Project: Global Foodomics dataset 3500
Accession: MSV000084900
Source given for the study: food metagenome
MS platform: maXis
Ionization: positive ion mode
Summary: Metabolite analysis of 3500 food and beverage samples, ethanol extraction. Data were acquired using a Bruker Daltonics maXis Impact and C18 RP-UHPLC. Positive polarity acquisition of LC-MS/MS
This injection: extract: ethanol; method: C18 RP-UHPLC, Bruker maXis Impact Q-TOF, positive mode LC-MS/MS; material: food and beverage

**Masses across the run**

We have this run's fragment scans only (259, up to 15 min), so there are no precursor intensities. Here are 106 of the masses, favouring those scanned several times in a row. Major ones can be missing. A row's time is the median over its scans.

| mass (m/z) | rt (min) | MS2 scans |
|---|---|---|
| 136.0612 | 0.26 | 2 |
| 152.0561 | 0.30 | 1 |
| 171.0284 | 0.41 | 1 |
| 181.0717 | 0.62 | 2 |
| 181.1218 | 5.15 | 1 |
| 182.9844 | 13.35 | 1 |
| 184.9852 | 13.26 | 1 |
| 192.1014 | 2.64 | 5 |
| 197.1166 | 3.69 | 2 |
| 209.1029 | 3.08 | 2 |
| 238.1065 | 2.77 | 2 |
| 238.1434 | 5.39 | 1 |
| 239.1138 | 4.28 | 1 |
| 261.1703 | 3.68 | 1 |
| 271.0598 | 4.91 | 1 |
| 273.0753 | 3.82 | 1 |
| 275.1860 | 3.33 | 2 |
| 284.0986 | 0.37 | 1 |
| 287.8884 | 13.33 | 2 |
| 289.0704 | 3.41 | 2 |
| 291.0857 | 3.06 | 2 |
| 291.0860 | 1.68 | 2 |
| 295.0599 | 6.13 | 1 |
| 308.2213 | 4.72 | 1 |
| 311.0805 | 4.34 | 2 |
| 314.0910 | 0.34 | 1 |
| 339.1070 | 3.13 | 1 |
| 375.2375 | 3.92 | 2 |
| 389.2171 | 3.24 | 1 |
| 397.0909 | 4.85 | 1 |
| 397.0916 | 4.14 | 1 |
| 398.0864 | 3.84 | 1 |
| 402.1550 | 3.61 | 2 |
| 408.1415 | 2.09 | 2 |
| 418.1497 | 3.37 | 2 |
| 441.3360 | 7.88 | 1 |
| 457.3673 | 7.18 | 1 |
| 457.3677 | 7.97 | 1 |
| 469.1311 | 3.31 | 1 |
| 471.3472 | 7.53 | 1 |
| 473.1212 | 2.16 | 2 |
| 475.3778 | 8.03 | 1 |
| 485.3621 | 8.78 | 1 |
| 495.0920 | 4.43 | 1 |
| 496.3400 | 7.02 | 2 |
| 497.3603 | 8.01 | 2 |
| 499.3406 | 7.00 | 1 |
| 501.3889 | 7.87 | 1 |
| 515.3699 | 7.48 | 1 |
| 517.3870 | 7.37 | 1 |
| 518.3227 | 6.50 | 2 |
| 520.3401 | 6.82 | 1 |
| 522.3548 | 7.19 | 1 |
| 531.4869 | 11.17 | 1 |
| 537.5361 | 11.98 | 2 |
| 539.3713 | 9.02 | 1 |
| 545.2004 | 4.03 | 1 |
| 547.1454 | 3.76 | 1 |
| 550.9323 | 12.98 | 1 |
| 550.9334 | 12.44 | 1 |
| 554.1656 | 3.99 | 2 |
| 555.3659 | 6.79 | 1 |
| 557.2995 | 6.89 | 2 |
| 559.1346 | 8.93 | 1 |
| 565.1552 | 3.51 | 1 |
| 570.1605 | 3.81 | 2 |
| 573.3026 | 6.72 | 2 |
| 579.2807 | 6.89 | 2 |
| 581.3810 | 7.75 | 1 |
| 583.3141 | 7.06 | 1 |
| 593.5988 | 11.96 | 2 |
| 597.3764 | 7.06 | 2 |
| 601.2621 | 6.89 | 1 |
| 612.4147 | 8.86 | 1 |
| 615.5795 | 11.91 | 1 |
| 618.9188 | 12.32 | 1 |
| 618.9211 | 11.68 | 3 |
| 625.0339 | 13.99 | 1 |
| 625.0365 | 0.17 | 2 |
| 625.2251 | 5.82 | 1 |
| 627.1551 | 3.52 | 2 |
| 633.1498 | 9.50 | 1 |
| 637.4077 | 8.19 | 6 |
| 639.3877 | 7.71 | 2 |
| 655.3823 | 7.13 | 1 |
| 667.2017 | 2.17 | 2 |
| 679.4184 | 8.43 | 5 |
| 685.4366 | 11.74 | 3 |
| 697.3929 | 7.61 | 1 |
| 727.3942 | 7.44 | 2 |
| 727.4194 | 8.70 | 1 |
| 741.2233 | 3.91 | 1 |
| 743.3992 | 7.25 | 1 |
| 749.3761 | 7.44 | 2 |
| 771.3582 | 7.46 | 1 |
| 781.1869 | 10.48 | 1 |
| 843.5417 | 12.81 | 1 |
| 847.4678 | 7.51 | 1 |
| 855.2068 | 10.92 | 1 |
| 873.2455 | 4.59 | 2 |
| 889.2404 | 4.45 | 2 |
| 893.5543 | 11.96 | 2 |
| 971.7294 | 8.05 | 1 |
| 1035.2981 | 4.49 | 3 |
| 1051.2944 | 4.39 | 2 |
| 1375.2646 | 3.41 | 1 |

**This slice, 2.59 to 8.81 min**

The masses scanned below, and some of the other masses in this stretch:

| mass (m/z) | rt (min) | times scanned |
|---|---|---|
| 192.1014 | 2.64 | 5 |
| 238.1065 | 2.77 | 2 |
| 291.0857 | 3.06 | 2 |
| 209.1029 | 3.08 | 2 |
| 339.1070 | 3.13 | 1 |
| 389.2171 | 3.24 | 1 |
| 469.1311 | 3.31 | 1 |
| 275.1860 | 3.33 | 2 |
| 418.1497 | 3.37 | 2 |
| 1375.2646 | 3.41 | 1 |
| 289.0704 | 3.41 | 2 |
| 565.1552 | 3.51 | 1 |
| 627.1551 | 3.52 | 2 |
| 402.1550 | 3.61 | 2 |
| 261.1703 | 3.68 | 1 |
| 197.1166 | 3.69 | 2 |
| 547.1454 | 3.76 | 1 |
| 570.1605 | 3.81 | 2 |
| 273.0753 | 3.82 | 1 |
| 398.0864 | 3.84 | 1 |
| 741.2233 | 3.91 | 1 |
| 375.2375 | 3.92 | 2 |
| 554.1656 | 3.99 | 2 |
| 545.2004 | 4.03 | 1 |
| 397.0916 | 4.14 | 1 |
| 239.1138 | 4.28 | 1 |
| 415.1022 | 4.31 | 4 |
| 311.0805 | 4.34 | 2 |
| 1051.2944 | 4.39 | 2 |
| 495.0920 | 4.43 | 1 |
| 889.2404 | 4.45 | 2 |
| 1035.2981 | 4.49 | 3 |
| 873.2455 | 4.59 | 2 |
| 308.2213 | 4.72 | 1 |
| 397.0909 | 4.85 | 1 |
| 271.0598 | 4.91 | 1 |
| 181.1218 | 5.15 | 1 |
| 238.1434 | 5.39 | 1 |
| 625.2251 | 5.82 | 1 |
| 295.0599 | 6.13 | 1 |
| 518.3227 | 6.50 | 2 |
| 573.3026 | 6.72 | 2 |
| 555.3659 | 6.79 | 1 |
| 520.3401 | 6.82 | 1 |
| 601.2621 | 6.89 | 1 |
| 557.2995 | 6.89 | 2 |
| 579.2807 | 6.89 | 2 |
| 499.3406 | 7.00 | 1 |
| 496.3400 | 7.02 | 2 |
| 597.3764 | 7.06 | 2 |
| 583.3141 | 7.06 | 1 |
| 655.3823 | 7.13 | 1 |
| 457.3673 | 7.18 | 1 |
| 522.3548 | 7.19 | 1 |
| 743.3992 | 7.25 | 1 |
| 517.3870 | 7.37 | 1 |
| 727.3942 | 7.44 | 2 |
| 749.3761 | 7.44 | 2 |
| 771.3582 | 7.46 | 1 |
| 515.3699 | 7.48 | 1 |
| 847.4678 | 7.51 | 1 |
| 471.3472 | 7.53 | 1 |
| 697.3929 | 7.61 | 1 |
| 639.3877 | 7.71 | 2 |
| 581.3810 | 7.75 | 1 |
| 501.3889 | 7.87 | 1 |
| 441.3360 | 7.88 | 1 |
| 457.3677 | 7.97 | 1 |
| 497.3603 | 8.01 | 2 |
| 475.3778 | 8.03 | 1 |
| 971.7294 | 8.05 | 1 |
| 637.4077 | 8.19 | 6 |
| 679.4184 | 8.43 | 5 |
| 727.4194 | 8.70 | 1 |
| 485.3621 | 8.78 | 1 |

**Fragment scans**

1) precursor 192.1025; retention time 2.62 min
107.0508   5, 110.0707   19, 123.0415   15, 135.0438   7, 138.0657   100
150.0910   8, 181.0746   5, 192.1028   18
Ion formula probably C11H14NO2+. This scan alone may not settle the call. Much of the strong signal is not assigned to this ion.

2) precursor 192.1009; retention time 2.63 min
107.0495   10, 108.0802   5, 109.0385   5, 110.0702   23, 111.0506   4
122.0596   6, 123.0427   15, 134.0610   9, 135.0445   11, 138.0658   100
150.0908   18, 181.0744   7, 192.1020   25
The ion is C11H14NO2+. This scan alone may not settle the call.

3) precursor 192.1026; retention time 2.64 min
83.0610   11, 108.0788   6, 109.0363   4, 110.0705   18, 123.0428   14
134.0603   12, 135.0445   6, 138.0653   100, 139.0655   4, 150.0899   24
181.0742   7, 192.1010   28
The ion is C11H14NO2+. This scan alone may not settle the call. Much of the strong signal is not assigned to this ion.

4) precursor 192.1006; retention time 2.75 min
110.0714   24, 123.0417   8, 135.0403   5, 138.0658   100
Ion formula probably C11H14NO2+. This scan alone may not settle the call.

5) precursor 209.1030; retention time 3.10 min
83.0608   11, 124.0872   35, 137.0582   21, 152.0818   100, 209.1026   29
[M+H]+ of C9H12N4O2; best candidate, uncertain: 8-methylcaffeine, Cc1nc2c(c(=O)n(C)c(=O)n2C)n1C. Confidence 0.65. Likely class: Imidazopyrimidines.
Ranked candidates for C9H12N4O2 [M+H]+: 65% 8-methylcaffeine, Cc1nc2c(c(=O)n(C)c(=O)n2C)n1C; 35% other
Peak formulas, by exact mass: 83.0608 = C4H7N2+ (loss of C5H6N2O2); 124.0872 = C6H10N3+ (loss of C3H3NO2); 152.0818 = C7H10N3O+ (loss of C2H3NO); 209.1026 = C9H13N4O2+ (precursor)

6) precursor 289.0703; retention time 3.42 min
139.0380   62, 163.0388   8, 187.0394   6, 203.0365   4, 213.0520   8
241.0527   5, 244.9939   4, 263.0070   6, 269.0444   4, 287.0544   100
Ion C15H13O6+, likely [M+H]+ of C15H12O6; structure open.

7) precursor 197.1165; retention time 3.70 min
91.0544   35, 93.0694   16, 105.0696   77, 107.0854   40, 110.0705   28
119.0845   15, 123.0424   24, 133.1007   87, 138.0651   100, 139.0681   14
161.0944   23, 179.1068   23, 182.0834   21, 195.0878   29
The ion is C11H17O3+. Confidence 1.00.
Peak formulas, by exact mass: 91.0544 = C7H7+ (loss of C4H10O3); 93.0694 = C7H9+ (loss of C4H8O3); 105.0696 = C8H9+ (loss of C3H8O3); 107.0854 = C8H11+ (loss of C3H6O3); 119.0845 = C9H11+ (loss of C2H6O3); 133.1007 = C10H13+ (loss of CH2O2 + H2O); 161.0944 = C11H13O+ (loss of 2 H2O); 179.1068 = C11H15O2+ (loss of H2O)

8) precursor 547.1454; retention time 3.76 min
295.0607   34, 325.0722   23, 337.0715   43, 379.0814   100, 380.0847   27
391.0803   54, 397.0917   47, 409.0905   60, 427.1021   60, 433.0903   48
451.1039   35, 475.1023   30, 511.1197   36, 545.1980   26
[M+H-H2O]+ of C26H28O14; probably Isoschaftoside, O=c1cc(-c2ccc(O)cc2)oc2c(C3OC(CO)C(O)C(O)C3O)c(O)c(C3OCC(O)C(O)C3O)c(O)c12 or a near isomer. Confidence 0.80. Likely class: Flavonoids.
Peak formulas, by exact mass: 295.0607 = C17H11O5+; 337.0715 = C19H13O6+; 379.0814 = C21H15O7+ (loss of C5H12O6); 397.0917 = C21H17O8+ (loss of C5H10O5); 409.0905 = C22H17O8+ (loss of C4H10O5); 427.1021 = C22H19O9+ (loss of C4H8O4); 433.0903 = C24H17O8+; 451.1039 = C24H19O9+; 475.1023 = C26H19O9+; 511.1197 = C26H23O11+ (loss of 2 H2O)

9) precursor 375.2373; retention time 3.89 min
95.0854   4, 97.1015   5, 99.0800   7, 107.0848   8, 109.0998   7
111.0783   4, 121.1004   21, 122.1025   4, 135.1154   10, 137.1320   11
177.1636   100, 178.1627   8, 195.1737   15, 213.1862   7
Tentatively Tsangane L 3-glucoside, CC1=C(CCC(C)O)C(C)(C)CC(OC2OC(CO)C(O)C(O)C2O)C1 or a related isomer (C19H34O7, [M+H]+). Confidence 0.65. Likely class: Prenol lipids.
Ranked candidates for C19H34O7 [M+H]+: 34% Tsangane L 3-glucoside, CC1=C(CCC(C)O)C(C)(C)CC(OC2OC(CO)C(O)C(O)C2O)C1; 12% CC1=C(CCC(C)OC2OC(CO)C(O)C(O)C2O)C(C)(C)CC(O)C1; 54% other
Peak formulas, by exact mass: 95.0854 = C7H11+; 97.1015 = C7H13+; 99.0800 = C6H11O+; 107.0848 = C8H11+; 109.0998 = C8H13+; 121.1004 = C9H13+; 135.1154 = C10H15+; 137.1320 = C10H17+; 177.1636 = C13H21+ (loss of C6H14O7); 195.1737 = C13H23O+ (loss of C6H12O6)

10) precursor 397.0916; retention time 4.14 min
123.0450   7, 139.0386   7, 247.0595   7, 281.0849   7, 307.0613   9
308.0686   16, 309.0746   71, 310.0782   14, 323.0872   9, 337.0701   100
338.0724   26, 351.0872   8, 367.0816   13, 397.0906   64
Ion C21H17O8+, likely [M+H]+ of C21H16O8; structure open. Confidence 0.77.
Ranked candidates for C21H16O8 [M+H]+: 8% COC(=O)C(O)c1c(-c2ccc(OC)cc2)oc2c(O)c3oc(=O)ccc3cc12 (in silico); 4% COC(=O)Cc1cc2c(c3oc(C)cc(=O)c13)C(=O)C1C(O)=CC(O)=CC1C2=O; 88% other
Peak formulas, by exact mass: 139.0386 = C7H7O3+; 247.0595 = C13H11O5+ (loss of C8H6O3); 307.0613 = C18H11O5+ (loss of C3H6O3); 308.0686 = C18H12O5+•; 309.0746 = C18H13O5+ (loss of C3H4O3); 337.0701 = C19H13O6+ (loss of C2H4O2); 351.0872 = C20H15O6+ (loss of CH2O2); 367.0816 = C20H15O7+ (loss of CH2O); 397.0906 = C21H17O8+ (precursor)

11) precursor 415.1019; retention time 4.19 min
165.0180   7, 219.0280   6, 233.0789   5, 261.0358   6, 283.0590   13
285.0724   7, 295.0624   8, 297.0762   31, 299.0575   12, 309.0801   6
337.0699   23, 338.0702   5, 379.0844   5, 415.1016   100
Ion C21H19O9+, likely [M+H]+ of C21H18O9; structure open. Confidence 0.88.
Peak formulas, by exact mass: 165.0180 = C8H5O4+; 219.0280 = C11H7O5+ (loss of C10H12O4); 233.0789 = C13H13O4+ (loss of C8H6O5); 283.0590 = C16H11O5+ (loss of C5H8O4); 297.0762 = C17H13O5+ (loss of C4H6O4); 337.0699 = C19H13O6+ (loss of C2H6O3); 415.1016 = C21H19O9+ (precursor)

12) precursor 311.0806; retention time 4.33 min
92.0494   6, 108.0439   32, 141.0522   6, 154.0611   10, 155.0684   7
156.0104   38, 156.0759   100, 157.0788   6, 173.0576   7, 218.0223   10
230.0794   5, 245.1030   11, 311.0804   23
Likely Sulfadimethoxine, COc1cc(NS(=O)(=O)c2ccc(N)cc2)nc(OC)n1 (C12H14N4O4S, [M+H]+). Confidence 0.79. Likely class: Benzene and substituted derivatives.
Ranked candidates for C12H14N4O4S [M+H]+: 79% Sulfadimethoxine, COc1cc(NS(=O)(=O)c2ccc(N)cc2)nc(OC)n1; 9% sulphamoprine, COc1cc(OC)nc(NS(=O)(=O)c2ccc(N)cc2)n1; 5% Sulfadoxine, COc1ncnc(NS(=O)(=O)c2ccc(N)cc2)c1OC; 7% other
Peak formulas, by exact mass: 92.0494 = C6H6N+; 108.0439 = C6H6NO+; 154.0611 = C6H8N3O2+ (loss of C6H7NO2S); 156.0104 = C6H6NO2S+ (loss of C6H9N3O2); 156.0759 = C6H10N3O2+ (loss of C6H5NO2S); 218.0223 = C6H8N3O4S+ (loss of C6H7N); 245.1030 = C12H13N4O2+ (loss of H2O2S); 311.0804 = C12H15N4O4S+ (precursor)

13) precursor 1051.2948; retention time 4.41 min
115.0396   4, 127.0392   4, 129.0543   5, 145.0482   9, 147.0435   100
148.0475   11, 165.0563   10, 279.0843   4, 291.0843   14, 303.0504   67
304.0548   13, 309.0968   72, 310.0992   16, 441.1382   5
Ion C47H55O27+, likely [M+H]+ of C47H54O27; structure open. Confidence 0.97. Likely class: Flavonoids.
Ranked candidates for C47H54O27 [M+H]+: 11% Camelliquercetiside A, CC1OC(OCC2OC(Oc3c(-c4ccc(O)c(O)c4)oc4cc(O)cc(O)c4c3=O)C(OC(=O)C=Cc3ccc(O)cc3)C(OC3OCC(O)C(O)C3O)C2O)C(O)C(OC2OC(CO)C(O)C(O)C2O)C1O; 89% other
Peak formulas, by exact mass: 115.0396 = C5H7O3+; 127.0392 = C6H7O3+; 129.0543 = C6H9O3+; 145.0482 = C6H9O4+; 147.0435 = C9H7O2+; 279.0843 = C14H15O6+; 291.0843 = C15H15O6+; 303.0504 = C15H11O7+; 309.0968 = C15H17O7+; 441.1382 = C20H25O11+

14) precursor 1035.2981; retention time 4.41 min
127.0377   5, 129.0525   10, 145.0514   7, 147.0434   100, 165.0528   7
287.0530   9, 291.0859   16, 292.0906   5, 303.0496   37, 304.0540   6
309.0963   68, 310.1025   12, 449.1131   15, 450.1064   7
The ion is C47H55O26+. Confidence 0.98. Likely class: Flavonoids.
Peak formulas, by exact mass: 127.0377 = C6H7O3+; 147.0434 = C9H7O2+; 287.0530 = C15H11O6+; 291.0859 = C15H15O6+; 303.0496 = C15H11O7+; 309.0963 = C15H17O7+

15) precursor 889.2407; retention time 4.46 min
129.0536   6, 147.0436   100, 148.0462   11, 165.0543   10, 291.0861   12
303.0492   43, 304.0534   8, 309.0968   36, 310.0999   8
Putatively camelliquercetiside C (C41H44O22, [M+H]+): OC1C(C)OC(OCC2OC(Oc3c(-c4ccc(O)c(O)c4)oc4cc(O)cc(O)c4c3=O)C(OC(=O)C=Cc3ccc(O)cc3)C(OC3OCC(O)C(O)C3O)C2O)C(O)C1O No standard was run, so an isomer is possible. Compound class: Phenylpropanoids and polyketides > Flavonoids.
Peak formulas, by exact mass: 129.0536 = C6H9O3+; 147.0436 = C9H7O2+; 165.0543 = C9H9O3+; 291.0861 = C15H15O6+; 303.0492 = C15H11O7+; 309.0968 = C15H17O7+

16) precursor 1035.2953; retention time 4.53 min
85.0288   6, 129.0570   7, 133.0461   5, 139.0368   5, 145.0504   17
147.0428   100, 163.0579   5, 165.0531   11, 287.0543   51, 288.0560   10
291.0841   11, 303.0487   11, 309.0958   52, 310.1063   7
Tentatively CC1OC(OCC2OC(Oc3c(-c4ccc(O)cc4)oc4cc(O)cc(O)c4c3=O)C(OC(=O)C=Cc3ccc(O)cc3)C(OC3OCC(O)C(O)C3O)C2O)C(O)C(OC2OC(CO)C(O)C(O)C2O)C1O or a related isomer (C47H54O26, [M+H]+). Confidence 0.53. Likely class: Flavonoids.
Ranked candidates for C47H54O26 [M+H]+: 40% CC1OC(OCC2OC(Oc3c(-c4ccc(O)cc4)oc4cc(O)cc(O)c4c3=O)C(OC(=O)C=Cc3ccc(O)cc3)C(OC3OCC(O)C(O)C3O)C2O)C(O)C(OC2OC(CO)C(O)C(O)C2O)C1O; 4% CC1OC(OCC2OC(Oc3c(-c4ccc(O)cc4)oc4cc(O)cc(O)c4c3=O)C(OC(=O)C=Cc3ccc(O)cc3)C(OC3OC(CO)C(O)C(O)C3O)C2O)C(O)C(OC2OCC(O)C(O)C2O)C1O (in silico); 56% other
Peak formulas, by exact mass: 85.0288 = C4H5O2+; 147.0428 = C9H7O2+; 165.0531 = C9H9O3+; 287.0543 = C15H11O6+; 291.0841 = C15H15O6+; 303.0487 = C15H11O7+; 309.0958 = C15H17O7+

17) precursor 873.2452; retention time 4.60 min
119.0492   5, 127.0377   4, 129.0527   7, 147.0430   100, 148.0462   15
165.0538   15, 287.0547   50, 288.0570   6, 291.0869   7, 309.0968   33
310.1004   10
[M+H]+ of camellikaempferoside A (C41H44O21); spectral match. CC1OC(OCC2OC(Oc3c(-c4ccc(O)cc4)oc4cc(O)cc(O)c4c3=O)C(OC(=O)C=Cc3ccc(O)cc3)C(OC3OCC(O)C(O)C3O)C2O)C(O)C(O)C1O Stereochemistry is not determined. Compound class: Flavonoids.
Peak formulas, by exact mass: 119.0492 = C8H7O+; 127.0377 = C6H7O3+; 147.0430 = C9H7O2+; 165.0538 = C9H9O3+; 287.0547 = C15H11O6+; 291.0869 = C15H15O6+; 309.0968 = C15H17O7+

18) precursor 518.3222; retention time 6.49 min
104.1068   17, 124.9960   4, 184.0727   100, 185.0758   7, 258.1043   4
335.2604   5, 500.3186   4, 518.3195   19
LPC 18:3, C26H48NO7P, [M+H]+; lysophosphatidylcholine by its class-specific fragments.
Peak formulas, by exact mass: 104.1068 = C5H14NO+; 184.0727 = C5H15NO4P+; 518.3195 = C26H49NO7P+ (precursor)

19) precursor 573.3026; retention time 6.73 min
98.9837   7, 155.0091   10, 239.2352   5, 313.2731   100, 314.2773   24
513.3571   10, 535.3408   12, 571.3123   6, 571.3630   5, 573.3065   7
Probably LPI 16:0, C25H49O12P, as [M+H]+. Confidence 0.87.
Peak formulas, by exact mass: 98.9837 = H4O4P+; 155.0091 = C3H8O5P+; 239.2352 = C16H31O+; 313.2731 = C19H37O3+; 573.3065 = C25H50O12P+ (precursor)

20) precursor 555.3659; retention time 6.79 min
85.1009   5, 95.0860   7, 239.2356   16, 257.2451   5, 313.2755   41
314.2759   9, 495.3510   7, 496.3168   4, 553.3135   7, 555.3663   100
Ion formula probably C32H52NaO6+.

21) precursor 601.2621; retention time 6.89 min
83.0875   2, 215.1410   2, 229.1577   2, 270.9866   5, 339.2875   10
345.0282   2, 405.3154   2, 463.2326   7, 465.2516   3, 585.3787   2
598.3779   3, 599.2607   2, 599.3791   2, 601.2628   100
Ion formula probably C30H42NaO11+.

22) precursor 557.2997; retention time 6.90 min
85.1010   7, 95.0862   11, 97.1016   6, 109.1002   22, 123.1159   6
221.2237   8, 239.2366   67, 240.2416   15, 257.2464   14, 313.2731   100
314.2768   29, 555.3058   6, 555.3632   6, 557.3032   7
A weak lead: SQMG 16:0, C25H48O11S, [M+H]+. Confidence 0.65.
Peak formulas, by exact mass: 85.1010 = C6H13+; 95.0862 = C7H11+; 97.1016 = C7H13+; 109.1002 = C8H13+; 123.1159 = C9H15+; 239.2366 = C16H31O+; 257.2464 = C16H33O2+; 313.2731 = C19H37O3+; 557.3032 = C25H49O11S+ (precursor)

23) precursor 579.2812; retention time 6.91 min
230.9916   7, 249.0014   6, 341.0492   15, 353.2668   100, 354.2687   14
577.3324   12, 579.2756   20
Appears at about the same time as scan 22, and the two masses fit one molecule, C25H48O11S, as [M+H]+ there and [M+Na]+ here. Probably SQMG 16:0, C25H48O11S, as [M+Na]+. Confidence 0.74.
Peak formulas, by exact mass: 341.0492 = C9H18NaO10S+; 579.2756 = C25H48NaO11S+ (precursor)

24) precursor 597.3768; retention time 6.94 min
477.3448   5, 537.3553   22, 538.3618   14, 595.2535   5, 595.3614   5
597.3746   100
Ion formula probably C34H54NaO7+. Confidence 0.68.
Ranked candidates for C34H54O7 [M+Na]+: 36% leucopaxillone A, CC(=O)OC(CC(OC(C)=O)C(C)(C)O)C(C)C1CCC2(C)C3CC=C4C(CCC(=O)C4(C)C)C3(C)CCC12CO; 3% CC(=O)OC1CC2C(C)(C)C(OC(C)=O)CCC23CC32CCC3(C)C(C4(C)CCC(C(C)(C)O)O4)C(O)CC3(C)C12; 61% other

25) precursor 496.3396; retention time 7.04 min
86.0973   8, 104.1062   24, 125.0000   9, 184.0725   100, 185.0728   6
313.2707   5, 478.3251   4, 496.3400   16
LPC 16:0, C24H50NO7P, [M+H]+; lysophosphatidylcholine by its class-specific fragments.
Peak formulas, by exact mass: 86.0973 = C5H12N+; 104.1062 = C5H14NO+; 125.0000 = C2H6O4P+; 184.0725 = C5H15NO4P+; 313.2707 = C19H37O3+ (loss of C5H14NO4P); 478.3251 = C24H49NO6P+ (loss of H2O); 496.3400 = C24H51NO7P+ (precursor)

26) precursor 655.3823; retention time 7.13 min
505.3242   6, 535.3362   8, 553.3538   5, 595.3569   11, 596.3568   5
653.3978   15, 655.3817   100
Ion formula probably C36H56NaO9+. Confidence 0.70.
Peak formulas, by exact mass: 505.3242 = C31H46NaO4+ (loss of C5H10O5); 553.3538 = C34H49O6+; 595.3569 = C34H52NaO7+ (loss of C2H4O2); 655.3817 = C36H56NaO9+ (precursor)

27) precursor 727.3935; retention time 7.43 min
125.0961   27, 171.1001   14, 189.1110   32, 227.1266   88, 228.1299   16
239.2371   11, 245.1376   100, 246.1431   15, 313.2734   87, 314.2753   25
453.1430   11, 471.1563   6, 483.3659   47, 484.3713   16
A weak lead: SQDG 25:1;O2, C34H62O14S, [M+H]+. Confidence 0.53.
Peak formulas, by exact mass: 125.0961 = C8H13O+; 171.1001 = C9H15O3+; 189.1110 = C9H17O4+; 227.1266 = C12H19O4+; 239.2371 = C16H31O+; 245.1376 = C12H21O5+; 313.2734 = C19H37O3+; 453.1430 = C18H29O11S+

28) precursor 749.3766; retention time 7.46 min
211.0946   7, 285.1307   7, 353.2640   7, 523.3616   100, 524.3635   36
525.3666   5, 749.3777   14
Appears at about the same time as scan 27, and the two masses fit one molecule, C34H62O14S, as [M+H]+ there and [M+Na]+ here. A weak lead: SQDG 25:1;O2, C34H62O14S, [M+Na]+. Another ion of the same compound would help confirm this. Confidence 0.70.
Peak formulas, by exact mass: 353.2640 = C19H38NaO4+; 749.3777 = C34H62NaO14S+ (precursor)

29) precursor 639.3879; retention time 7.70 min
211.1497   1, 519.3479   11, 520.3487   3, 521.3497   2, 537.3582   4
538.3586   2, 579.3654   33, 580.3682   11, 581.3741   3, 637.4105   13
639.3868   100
Ion C36H56NaO8+, likely [M+Na]+ of C36H56O8; structure open. Confidence 0.95.
Ranked candidates for C36H56O8 [M+Na]+: 5% CC(=O)OC(CC(C)C1=C2CC(OC(C)=O)C3C4(C)CCC(=O)C(C)(C)C4CCC3(C)C2(C)CC1)C(OC(C)=O)C(C)(C)O; 5% CC(=O)OC1CC2(C)C3CC(OC(C)=O)C4C(C)(C)C(OC(C)=O)CCC45CC35CCC2(C)C1C1(C)CCC(C(C)(C)O)O1; 90% other
Peak formulas, by exact mass: 519.3479 = C34H47O4+; 537.3582 = C34H49O5+; 639.3868 = C36H56NaO8+ (precursor)

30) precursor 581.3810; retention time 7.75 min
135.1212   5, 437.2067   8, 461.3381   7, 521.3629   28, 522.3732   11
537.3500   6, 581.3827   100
Ion formula probably C34H54NaO6+. Confidence 0.69.
Ranked candidates for C34H54O6 [M+Na]+: 8% 18-deoxyleucopaxillone A, CC(=O)OC(CC(OC(C)=O)C(C)(C)O)C(C)C1CCC2(C)C3CC=C4C(CCC(=O)C4(C)C)C3(C)CCC12C; 4% CC(=O)OC1CC2C3(C)CCC(=O)C(C)(C)C3CCC2(C)C2(C)CCC(C3(C)CCC(C(C)(C)OC(C)=O)O3)C12 (in silico); 3% CC(=O)OC1CC2C3(C)CCC(OC(C)=O)C(C)(C)C3C=CC2(C)C2(C)CCC(C3(C)CCC(C(C)(C)O)O3)C12 (in silico); 85% other
Peak formulas, by exact mass: 521.3629 = C34H49O4+; 537.3500 = C32H50NaO5+ (loss of C2H4O); 581.3827 = C34H54NaO6+ (precursor)

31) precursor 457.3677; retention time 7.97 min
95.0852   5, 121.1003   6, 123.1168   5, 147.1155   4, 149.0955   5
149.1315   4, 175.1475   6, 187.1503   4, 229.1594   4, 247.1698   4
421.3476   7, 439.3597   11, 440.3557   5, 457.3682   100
Ion C30H49O3+, likely [M+H]+ of C30H48O3; structure open. Confidence 0.82. Likely class: Prenol lipids.
Peak formulas, by exact mass: 95.0852 = C7H11+; 121.1003 = C9H13+; 123.1168 = C9H15+; 147.1155 = C11H15+; 149.0955 = C10H13O+; 149.1315 = C11H17+; 175.1475 = C13H19+; 229.1594 = C16H21O+; 247.1698 = C16H23O2+; 421.3476 = C30H45O+ (loss of 2 H2O); 457.3682 = C30H49O3+ (precursor)

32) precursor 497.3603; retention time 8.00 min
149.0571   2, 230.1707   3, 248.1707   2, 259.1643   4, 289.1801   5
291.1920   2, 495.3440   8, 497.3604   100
Ion formula probably C30H50NaO4+.

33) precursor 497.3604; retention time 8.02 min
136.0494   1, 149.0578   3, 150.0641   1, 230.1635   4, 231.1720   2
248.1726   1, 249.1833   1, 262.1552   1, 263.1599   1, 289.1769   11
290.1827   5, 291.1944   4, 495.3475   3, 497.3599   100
Ion C30H50NaO4+, likely [M+Na]+ of C30H50O4; structure open. Another ion of the same compound would help confirm this. Confidence 0.81.
Peak formulas, by exact mass: 149.0578 = C7H10NaO2+; 262.1552 = C16H22O3+•; 263.1599 = C14H24NaO3+; 291.1944 = C18H27O3+; 497.3599 = C30H50NaO4+ (precursor)

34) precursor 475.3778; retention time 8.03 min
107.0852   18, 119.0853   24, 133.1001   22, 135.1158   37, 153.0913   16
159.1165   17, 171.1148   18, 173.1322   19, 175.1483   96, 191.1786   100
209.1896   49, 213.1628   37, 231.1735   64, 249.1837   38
Comes out with scan 33, and the two masses fit one molecule, C30H50O4, as [M+Na]+ there and [M+H]+ here. The ion is then C30H51O4+.
Ranked candidates for C30H50O4 [M+H]+: 46% CCC=CCC=CCC=CCC=CCCC(=O)OC(CCCCCC)CCCCCCC(=O)O; 24% 9-[(Z)-tetradec-9-enoyl]oxyhexadeca-7,10,13-trienoic acid, CCC=CCC=CC(C=CCCCCCC(=O)O)OC(=O)CCCCCCCC=CCCCC; 30% other
Peak formulas, by exact mass: 107.0852 = C8H11+; 119.0853 = C9H11+; 133.1001 = C10H13+; 135.1158 = C10H15+; 153.0913 = C9H13O2+; 159.1165 = C12H15+; 173.1322 = C13H17+; 175.1483 = C13H19+; 191.1786 = C14H23+; 209.1896 = C14H25O+; 213.1628 = C16H21+; 231.1735 = C16H23O+; 249.1837 = C16H25O2+

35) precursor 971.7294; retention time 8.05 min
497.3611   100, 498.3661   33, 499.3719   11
Appears at about the same time as scan 33, and together they fit one molecule, C30H50O4, as [M+Na]+ there and [2M+Na]+ here. That would make the ion C60H100NaO8+.

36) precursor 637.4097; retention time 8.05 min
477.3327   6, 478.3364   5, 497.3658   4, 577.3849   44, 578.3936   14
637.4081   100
Ion C37H58NaO7+, likely [M+Na]+ of C37H58O7; structure open. Confidence 0.92.
Peak formulas, by exact mass: 577.3849 = C35H54NaO5+ (loss of C2H4O2); 637.4081 = C37H58NaO7+ (precursor)

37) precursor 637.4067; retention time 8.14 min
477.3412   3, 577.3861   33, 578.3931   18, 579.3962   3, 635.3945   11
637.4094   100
Ion C37H58NaO7+, likely [M+Na]+ of C37H58O7; structure open. Confidence 0.95.

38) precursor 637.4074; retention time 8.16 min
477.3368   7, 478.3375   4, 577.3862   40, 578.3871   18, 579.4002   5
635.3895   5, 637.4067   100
Ion C37H58NaO7+, likely [M+Na]+ of C37H58O7; structure open. Confidence 0.92.
Peak formulas, by exact mass: 477.3368 = C32H45O3+; 637.4067 = C37H58NaO7+ (precursor)

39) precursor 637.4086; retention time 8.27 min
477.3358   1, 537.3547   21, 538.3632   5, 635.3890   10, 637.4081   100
Ion C37H58NaO7+, likely [M+Na]+ of C37H58O7; structure open. Confidence 0.98.
Ranked candidates for C37H58O7 [M+Na]+: 11% CC=C(C)C(=O)OC1CC(C)(C)CC2C3=CCC4C5(C)CCC(O)C(C)(C)C5CCC4(C)C3(C)C(O)C(O)C12COC(C)=O; 6% CC=C(C)C(=O)OC1C(O)C2(COC(C)=O)C(O)CC3(C)C(=CCC4C5(C)CCC(O)C(C)(C)C5CCC43C)C2CC1(C)C; 5% CC=C(C)C(=O)OC1CC(C)(C)CC2C3=CCC4C5(C)CCC(O)C(C)(C)C5CCC4(C)C3(C)C(O)C(OC(C)=O)C12CO; 5% CC=C(C)C(=O)OC1CC(C)(C)CC2C3=CCC4C5(C)CCC(O)C(C)(C)C5CCC4(C)C3(C)C(OC(C)=O)C(O)C12CO; 73% other

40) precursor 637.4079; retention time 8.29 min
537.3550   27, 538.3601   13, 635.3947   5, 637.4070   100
Ion C37H58NaO7+, likely [M+Na]+ of C37H58O7; structure open. Confidence 0.98.
Ranked candidates for C37H58O7 [M+Na]+: 11% CC=C(C)C(=O)OC1CC(C)(C)CC2C3=CCC4C5(C)CCC(O)C(C)(C)C5CCC4(C)C3(C)C(O)C(O)C12COC(C)=O; 6% CC=C(C)C(=O)OC1C(O)C2(COC(C)=O)C(O)CC3(C)C(=CCC4C5(C)CCC(O)C(C)(C)C5CCC43C)C2CC1(C)C; 5% CC=C(C)C(=O)OC1CC(C)(C)CC2C3=CCC4C5(C)CCC(O)C(C)(C)C5CCC4(C)C3(C)C(O)C(OC(C)=O)C12CO; 5% CC=C(C)C(=O)OC1CC(C)(C)CC2C3=CCC4C5(C)CCC(O)C(C)(C)C5CCC4(C)C3(C)C(OC(C)=O)C(O)C12CO; 73% other

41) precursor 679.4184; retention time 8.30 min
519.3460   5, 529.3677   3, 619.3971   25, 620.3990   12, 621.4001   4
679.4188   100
Ion C39H60NaO8+, likely [M+Na]+ of C39H60O8; structure open. Confidence 0.98.

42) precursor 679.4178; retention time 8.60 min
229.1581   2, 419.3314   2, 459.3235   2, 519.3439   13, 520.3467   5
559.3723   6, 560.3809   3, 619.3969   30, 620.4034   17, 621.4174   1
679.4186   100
Ion formula probably C39H60NaO8+. Confidence 0.73.
Peak formulas, by exact mass: 229.1581 = C16H21O+; 419.3314 = C30H43O+; 621.4174 = C39H57O6+; 679.4186 = C39H60NaO8+ (precursor)

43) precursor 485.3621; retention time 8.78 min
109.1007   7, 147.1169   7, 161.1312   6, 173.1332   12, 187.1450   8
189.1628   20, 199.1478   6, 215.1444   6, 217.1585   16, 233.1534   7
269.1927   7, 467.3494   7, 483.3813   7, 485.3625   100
The ion is C31H49O4+.

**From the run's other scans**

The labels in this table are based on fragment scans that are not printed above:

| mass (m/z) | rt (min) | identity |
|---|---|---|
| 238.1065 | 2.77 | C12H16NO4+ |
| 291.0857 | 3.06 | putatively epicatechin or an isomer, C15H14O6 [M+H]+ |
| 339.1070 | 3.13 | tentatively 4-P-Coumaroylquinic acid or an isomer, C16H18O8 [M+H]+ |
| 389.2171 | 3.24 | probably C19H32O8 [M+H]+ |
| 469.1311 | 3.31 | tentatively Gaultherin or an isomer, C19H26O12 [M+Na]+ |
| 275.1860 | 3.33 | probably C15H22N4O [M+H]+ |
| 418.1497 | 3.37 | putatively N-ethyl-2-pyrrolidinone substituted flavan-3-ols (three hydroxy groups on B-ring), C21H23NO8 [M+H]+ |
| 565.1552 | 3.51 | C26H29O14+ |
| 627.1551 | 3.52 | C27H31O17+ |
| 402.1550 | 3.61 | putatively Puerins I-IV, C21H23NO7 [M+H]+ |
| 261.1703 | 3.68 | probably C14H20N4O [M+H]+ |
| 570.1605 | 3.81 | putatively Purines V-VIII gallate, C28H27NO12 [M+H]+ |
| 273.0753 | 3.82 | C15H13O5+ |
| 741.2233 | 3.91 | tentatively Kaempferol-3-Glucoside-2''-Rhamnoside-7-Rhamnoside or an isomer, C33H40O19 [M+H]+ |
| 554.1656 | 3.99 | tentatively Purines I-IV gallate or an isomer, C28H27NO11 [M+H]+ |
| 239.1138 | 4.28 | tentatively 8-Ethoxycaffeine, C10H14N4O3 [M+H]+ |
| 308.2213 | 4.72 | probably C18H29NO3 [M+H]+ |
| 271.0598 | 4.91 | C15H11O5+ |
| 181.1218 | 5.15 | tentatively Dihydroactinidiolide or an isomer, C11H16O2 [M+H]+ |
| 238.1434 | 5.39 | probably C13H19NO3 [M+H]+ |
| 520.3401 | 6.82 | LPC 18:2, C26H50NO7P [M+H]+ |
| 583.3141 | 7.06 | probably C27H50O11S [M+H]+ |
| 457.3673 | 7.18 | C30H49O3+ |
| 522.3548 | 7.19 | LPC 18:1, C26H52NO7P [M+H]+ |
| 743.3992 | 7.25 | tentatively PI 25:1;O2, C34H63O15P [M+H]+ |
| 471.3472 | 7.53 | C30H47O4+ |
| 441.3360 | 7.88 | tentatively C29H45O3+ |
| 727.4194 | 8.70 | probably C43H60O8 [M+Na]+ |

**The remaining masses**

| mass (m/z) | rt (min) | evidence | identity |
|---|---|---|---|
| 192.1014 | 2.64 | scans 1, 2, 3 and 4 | tentatively C11H14NO2+ (the spectrum may be mixed) |
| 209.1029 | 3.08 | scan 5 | tentatively 8-methylcaffeine, C9H12N4O2 [M+H]+ |
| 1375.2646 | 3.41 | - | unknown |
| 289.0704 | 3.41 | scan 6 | probably C15H12O6 [M+H]+ |
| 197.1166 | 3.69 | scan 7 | C11H17O3+ |
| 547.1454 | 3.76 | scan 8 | likely Isoschaftoside or an isomer, C26H28O14 [M+H-H2O]+ |
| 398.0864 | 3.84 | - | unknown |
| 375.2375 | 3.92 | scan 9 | tentatively Tsangane L 3-glucoside or an isomer, C19H34O7 [M+H]+ |
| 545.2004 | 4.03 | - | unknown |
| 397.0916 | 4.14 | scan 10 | probably C21H16O8 [M+H]+ |
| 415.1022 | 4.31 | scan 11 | probably C21H18O9 [M+H]+ |
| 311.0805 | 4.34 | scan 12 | likely Sulfadimethoxine, C12H14N4O4S [M+H]+, often an added standard |
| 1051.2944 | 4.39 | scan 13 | probably C47H54O27 [M+H]+ |
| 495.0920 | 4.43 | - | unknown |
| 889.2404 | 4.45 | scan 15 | putatively camelliquercetiside C or an isomer, C41H44O22 [M+H]+ |
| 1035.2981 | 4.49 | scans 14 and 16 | tentatively CC1OC(OCC2OC(Oc3c(-c4ccc(O)cc4)oc4cc(O)cc(O)c4c3=O)C(OC(=O)C=Cc3ccc(O)cc3)C(OC3OCC(O)C(O)C3O)C2O)C(O)C(OC2OC(CO)C(O)C(O)C2O)C1O or an isomer, C47H54O26 [M+H]+ |
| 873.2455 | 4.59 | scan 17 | putatively camellikaempferoside A or an isomer, C41H44O21 [M+H]+ |
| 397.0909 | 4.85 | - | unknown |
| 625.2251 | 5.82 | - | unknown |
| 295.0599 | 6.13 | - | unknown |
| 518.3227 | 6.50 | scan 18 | LPC 18:3, C26H48NO7P [M+H]+ |
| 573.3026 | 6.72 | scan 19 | likely LPI 16:0, C25H49O12P [M+H]+ |
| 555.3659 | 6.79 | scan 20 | tentatively C32H52NaO6+ |
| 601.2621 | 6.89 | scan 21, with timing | tentatively C30H42NaO11+, though it may just be [M+2Na-H]+ of the molecule that gives 579.2807 (likely SQMG 16:0) |
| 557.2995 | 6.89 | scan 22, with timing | probably [M+H]+ of the molecule that gives 579.2807 (likely SQMG 16:0) |
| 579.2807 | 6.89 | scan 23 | likely SQMG 16:0, C25H48O11S [M+Na]+ |
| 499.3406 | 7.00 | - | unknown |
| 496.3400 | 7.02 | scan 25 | LPC 16:0, C24H50NO7P [M+H]+ |
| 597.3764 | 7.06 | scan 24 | tentatively C34H54NaO7+ |
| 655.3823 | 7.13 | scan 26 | tentatively C36H56NaO9+ |
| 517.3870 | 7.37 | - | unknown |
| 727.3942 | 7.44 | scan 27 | tentatively SQDG 25:1;O2, C34H62O14S [M+H]+ |
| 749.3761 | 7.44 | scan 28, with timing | probably [M+Na]+ of the molecule that gives 727.3942 (tentatively SQDG 25:1;O2) |
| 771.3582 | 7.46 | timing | probably [M+2Na-H]+ of the molecule that gives 727.3942 (tentatively SQDG 25:1;O2) |
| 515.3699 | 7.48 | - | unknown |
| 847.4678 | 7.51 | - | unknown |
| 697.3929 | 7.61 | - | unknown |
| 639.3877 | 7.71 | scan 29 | probably C36H56O8 [M+Na]+ |
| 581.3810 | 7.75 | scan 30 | tentatively C34H54NaO6+ |
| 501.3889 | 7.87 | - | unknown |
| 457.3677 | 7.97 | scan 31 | probably C30H48O3 [M+H]+ |
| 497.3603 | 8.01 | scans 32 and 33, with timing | probably [M+Na]+ of the molecule that gives 475.3778 (C30H50O4) |
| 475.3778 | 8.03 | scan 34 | probably C30H50O4 [M+H]+ |
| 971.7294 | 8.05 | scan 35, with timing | probably [2M+Na]+ of the molecule that gives 475.3778 (C30H50O4) |
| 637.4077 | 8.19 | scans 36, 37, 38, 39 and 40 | probably C37H58O7 [M+Na]+ |
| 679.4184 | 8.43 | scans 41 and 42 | probably C39H60O8 [M+Na]+ |
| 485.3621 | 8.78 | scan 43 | probably C31H49O4+ |

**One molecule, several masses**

- At 6.89 min, 2 masses probably come from one molecule, likely SQMG 16:0 (C25H48O11S): 579.2807 [M+Na]+ and 557.2995 [M+H]+.
- At 7.44 min, 3 masses probably come from one molecule, tentatively SQDG 25:1;O2 (C34H62O14S): 727.3942 [M+H]+, 749.3761 [M+Na]+ and 771.3582 [M+2Na-H]+.
- At 8.03 min, 3 masses probably come from one molecule, C30H50O4: 475.3778 [M+H]+, 497.3603 [M+Na]+ and 971.7294 [2M+Na]+.